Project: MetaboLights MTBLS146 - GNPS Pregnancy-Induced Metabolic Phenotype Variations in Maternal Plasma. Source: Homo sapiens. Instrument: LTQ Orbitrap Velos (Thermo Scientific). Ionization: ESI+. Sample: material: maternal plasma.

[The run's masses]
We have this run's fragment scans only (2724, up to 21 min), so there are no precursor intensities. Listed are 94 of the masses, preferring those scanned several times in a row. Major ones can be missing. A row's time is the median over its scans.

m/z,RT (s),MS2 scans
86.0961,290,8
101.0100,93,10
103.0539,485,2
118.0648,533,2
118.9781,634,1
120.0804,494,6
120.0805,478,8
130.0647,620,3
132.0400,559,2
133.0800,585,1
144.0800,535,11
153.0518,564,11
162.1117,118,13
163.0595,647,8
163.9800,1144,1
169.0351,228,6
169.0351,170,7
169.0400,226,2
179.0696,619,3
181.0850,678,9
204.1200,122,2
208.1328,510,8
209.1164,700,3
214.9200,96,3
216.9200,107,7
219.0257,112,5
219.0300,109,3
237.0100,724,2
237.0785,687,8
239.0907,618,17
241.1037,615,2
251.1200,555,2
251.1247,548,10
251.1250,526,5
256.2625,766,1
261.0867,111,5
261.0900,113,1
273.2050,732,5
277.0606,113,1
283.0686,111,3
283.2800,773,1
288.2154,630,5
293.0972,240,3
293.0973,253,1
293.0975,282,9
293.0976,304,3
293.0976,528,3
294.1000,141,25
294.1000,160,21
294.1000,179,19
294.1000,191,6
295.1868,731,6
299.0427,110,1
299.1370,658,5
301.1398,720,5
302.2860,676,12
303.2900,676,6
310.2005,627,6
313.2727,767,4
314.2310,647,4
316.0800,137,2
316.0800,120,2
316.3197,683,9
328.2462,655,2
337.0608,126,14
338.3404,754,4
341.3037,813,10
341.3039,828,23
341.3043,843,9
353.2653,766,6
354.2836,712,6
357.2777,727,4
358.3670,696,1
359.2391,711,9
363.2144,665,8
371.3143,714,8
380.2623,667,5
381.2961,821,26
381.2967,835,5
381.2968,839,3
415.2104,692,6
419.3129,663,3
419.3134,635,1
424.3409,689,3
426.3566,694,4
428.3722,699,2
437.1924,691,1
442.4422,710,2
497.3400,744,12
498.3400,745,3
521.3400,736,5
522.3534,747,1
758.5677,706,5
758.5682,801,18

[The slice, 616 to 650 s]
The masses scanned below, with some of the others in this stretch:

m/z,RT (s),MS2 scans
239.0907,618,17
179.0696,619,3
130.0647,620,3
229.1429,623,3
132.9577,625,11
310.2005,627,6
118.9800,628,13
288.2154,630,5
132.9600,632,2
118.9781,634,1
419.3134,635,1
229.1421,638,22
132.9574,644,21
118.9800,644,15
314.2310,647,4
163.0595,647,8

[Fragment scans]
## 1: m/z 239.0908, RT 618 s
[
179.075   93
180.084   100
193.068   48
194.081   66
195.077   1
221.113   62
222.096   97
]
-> Tentative composition C12H15O5+. A better scan would help confirm this. Some main peaks are unassigned, so the spectrum may be mixed.

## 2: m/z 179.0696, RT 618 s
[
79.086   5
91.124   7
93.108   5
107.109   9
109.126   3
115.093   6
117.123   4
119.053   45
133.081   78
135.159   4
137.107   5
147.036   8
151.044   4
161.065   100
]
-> Tentative composition C10H11O3+. A better scan would help confirm this. Some main peaks are unassigned, so the spectrum may be mixed.

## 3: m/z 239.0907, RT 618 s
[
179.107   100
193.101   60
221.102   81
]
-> Tentative composition C12H15O5+. A better scan would help confirm this. Some main peaks are unassigned, so the spectrum may be mixed.

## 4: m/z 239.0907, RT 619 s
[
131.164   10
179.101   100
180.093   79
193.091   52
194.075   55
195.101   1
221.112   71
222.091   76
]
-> Tentative composition C12H15O5+. A better scan would help confirm this. Some main peaks are unassigned, so the spectrum may be mixed.

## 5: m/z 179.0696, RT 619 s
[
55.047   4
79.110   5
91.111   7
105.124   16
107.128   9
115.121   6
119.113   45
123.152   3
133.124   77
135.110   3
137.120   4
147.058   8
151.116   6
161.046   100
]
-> Tentative composition C10H11O3+. A better scan would help confirm this. Some main peaks are unassigned, so the spectrum may be mixed.

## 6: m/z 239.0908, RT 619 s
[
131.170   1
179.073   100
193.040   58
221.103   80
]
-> Tentative composition C12H15O5+. A better scan would help confirm this. Some main peaks are unassigned, so the spectrum may be mixed.

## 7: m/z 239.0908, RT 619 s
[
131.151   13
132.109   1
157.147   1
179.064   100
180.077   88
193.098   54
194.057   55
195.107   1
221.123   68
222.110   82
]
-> Tentative composition C12H15O5+. A better scan would help confirm this. Some main peaks are unassigned, so the spectrum may be mixed.

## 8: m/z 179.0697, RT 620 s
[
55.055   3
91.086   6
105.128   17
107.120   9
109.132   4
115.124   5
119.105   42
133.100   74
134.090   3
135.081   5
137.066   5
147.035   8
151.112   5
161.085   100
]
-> Tentative composition C10H11O3+. A better scan would help confirm this. Some main peaks are unassigned, so the spectrum may be mixed.

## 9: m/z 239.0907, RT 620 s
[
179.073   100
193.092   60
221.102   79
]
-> Tentative composition C12H15O5+. A better scan would help confirm this. Some main peaks are unassigned, so the spectrum may be mixed.

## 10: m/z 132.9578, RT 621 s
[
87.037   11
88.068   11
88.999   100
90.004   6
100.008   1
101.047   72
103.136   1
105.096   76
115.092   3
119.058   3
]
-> Reads as inorganic or metal-containing ion. A better scan would help confirm this. Estimated probability 0.74.

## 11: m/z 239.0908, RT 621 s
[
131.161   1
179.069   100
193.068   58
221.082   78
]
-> Mass differences fit C2H4O2 to 179.069. Tentative composition C12H15O5+. Estimated probability 0.81.

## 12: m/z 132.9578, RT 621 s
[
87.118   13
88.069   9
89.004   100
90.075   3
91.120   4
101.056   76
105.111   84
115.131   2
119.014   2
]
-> Reads as inorganic or metal-containing ion. A better scan would help confirm this. Estimated probability 0.54.

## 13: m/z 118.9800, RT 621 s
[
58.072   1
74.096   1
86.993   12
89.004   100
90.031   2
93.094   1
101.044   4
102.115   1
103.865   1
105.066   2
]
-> Reads as inorganic or metal-containing ion. A better scan would help confirm this. Estimated probability 0.78.

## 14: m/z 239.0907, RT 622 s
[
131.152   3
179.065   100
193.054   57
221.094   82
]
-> Tentative composition C12H15O5+. A better scan would help confirm this. Some main peaks are unassigned, so the spectrum may be mixed.

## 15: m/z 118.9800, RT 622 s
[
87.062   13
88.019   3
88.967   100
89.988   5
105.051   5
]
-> Reads as inorganic or metal-containing ion. A better scan would help confirm this. Estimated probability 0.78.

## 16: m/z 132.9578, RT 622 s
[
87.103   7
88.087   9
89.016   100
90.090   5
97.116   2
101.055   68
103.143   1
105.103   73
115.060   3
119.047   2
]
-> Reads as inorganic or metal-containing ion. A better scan would help confirm this. Estimated probability 0.65.

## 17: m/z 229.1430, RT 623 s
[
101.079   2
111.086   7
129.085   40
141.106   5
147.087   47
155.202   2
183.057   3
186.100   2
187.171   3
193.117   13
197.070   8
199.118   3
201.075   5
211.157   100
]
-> Tentative composition C12H21O4+. A better scan would help confirm this. Some main peaks are unassigned, so the spectrum may be mixed.

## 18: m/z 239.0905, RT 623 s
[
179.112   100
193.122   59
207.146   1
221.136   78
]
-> Tentative composition C12H15O5+. A better scan would help confirm this. Some main peaks are unassigned, so the spectrum may be mixed.

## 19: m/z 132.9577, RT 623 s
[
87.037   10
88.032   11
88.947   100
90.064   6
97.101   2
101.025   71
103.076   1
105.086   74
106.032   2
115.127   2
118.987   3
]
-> Reads as inorganic or metal-containing ion. A better scan would help confirm this. Estimated probability 0.57.

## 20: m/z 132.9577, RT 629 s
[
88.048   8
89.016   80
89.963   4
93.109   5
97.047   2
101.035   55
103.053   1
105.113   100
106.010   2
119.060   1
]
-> Reads as inorganic or metal-containing ion. A better scan would help confirm this. Estimated probability 0.69.

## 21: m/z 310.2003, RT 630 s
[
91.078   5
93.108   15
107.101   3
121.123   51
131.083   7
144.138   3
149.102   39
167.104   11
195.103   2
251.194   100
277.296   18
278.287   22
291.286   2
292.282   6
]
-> Ion formula C15H29NNaO4+; adduct and structure open. This ion alone may not settle the call. Some main peaks are unassigned, so the spectrum may be mixed.

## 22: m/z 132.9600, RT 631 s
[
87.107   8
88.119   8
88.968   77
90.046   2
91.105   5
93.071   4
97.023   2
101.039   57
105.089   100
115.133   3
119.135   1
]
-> Reads as inorganic or metal-containing ion. A better scan would help confirm this. Estimated probability 0.78.

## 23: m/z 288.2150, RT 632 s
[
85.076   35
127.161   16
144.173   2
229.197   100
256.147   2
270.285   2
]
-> Tentative composition C15H30NO4+. A better scan would help confirm this. Some main peaks are unassigned, so the spectrum may be mixed.

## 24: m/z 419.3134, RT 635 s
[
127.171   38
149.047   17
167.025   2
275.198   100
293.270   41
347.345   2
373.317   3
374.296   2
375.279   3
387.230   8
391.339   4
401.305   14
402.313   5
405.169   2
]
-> Mass differences fit H2O to 401.305. Tentative composition C26H43O4+. A better scan would help confirm this. Estimated probability 0.79.
Candidates for C26H42O4 [M+H]+, with the chance of each:
Diisononyl phthalate, CC(C)CCCCCCOC(=O)c1ccccc1C(=O)OCCCCCCC(C)C 11%
Dinonyl phthalate, CCCCCCCCCOC(=O)c1ccccc1C(=O)OCCCCCCCCC 3%
something else 86%

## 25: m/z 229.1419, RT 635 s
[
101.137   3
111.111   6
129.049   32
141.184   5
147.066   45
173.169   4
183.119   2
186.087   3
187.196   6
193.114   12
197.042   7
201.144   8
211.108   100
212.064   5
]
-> Ion formula C12H21O4+; adduct and structure open. A better scan would help confirm this. Some main peaks are unassigned, so the spectrum may be mixed.

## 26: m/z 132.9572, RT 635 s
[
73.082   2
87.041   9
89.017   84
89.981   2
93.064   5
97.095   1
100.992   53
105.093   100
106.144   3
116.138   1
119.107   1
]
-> Reads as inorganic or metal-containing ion. A better scan would help confirm this. Estimated probability 0.64.

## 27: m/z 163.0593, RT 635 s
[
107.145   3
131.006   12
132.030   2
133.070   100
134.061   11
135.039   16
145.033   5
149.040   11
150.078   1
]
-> Tentative composition C6H11O5+. A better scan would help confirm this. Some main peaks are unassigned, so the spectrum may be mixed.

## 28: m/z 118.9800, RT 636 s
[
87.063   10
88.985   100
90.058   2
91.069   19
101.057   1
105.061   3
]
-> Reads as inorganic or metal-containing ion. A better scan would help confirm this. Estimated probability 0.78.

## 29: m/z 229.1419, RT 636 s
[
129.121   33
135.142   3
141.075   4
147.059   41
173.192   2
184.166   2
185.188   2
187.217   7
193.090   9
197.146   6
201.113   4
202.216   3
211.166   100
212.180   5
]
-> Ion formula C12H21O4+; adduct and structure open. A better scan would help confirm this. Some main peaks are unassigned, so the spectrum may be mixed.

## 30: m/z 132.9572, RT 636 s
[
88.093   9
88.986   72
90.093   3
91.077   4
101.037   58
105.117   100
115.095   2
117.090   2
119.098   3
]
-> Reads as inorganic or metal-containing ion. A better scan would help confirm this. Estimated probability 0.68.

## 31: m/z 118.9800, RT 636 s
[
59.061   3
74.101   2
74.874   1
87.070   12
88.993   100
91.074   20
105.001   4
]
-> Reads as inorganic or metal-containing ion. A better scan would help confirm this. Estimated probability 0.78.

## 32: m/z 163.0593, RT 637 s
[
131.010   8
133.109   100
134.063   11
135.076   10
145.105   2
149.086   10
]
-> Tentative composition C6H11O5+. A better scan would help confirm this. Some main peaks are unassigned, so the spectrum may be mixed.

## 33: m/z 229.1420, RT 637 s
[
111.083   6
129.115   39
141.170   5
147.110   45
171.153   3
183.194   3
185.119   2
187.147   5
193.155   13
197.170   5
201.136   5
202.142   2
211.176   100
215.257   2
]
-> Ion formula C12H21O4+; adduct and structure open. A better scan would help confirm this. Some main peaks are unassigned, so the spectrum may be mixed.

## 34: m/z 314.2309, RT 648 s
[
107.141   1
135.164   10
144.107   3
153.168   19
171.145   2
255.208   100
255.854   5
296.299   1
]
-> Tentative composition C17H32NO4+. A better scan would help confirm this. Some main peaks are unassigned, so the spectrum may be mixed.

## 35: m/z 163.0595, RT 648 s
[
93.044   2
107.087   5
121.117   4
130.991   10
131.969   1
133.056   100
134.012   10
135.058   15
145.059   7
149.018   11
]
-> Tentative composition C6H11O5+. A better scan would help confirm this. Some main peaks are unassigned, so the spectrum may be mixed.

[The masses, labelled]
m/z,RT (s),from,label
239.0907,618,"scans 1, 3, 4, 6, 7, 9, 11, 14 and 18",tentatively C12H15O5+ (the spectrum may be mixed)
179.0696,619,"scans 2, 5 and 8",tentatively C10H11O3+ (the spectrum may be mixed)
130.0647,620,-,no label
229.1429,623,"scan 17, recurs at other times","tentatively C12H21O4+ (the spectrum may be mixed) (perhaps background, or a peak's tail)"
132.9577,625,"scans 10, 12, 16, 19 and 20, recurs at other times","probably an inorganic or metal-containing ion (perhaps background, or a peak's tail)"
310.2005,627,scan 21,probably C15H29NNaO4+ (the spectrum may be mixed)
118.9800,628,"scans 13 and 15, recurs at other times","probably an inorganic or metal-containing ion (perhaps background, or a peak's tail)"
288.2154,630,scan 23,tentatively C15H30NO4+ (the spectrum may be mixed)
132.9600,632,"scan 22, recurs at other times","probably an inorganic or metal-containing ion (perhaps background, or a peak's tail)"
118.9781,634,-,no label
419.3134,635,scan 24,tentatively C26H43O4+
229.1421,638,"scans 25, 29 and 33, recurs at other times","probably C12H21O4+ (the spectrum may be mixed) (perhaps background, or a peak's tail)"
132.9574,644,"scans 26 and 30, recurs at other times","probably an inorganic or metal-containing ion (perhaps background, or a peak's tail)"
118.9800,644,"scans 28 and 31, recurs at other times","probably an inorganic or metal-containing ion (perhaps background, or a peak's tail)"
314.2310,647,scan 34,tentatively C17H32NO4+ (the spectrum may be mixed)
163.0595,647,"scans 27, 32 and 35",tentatively C6H11O5+ (the spectrum may be mixed)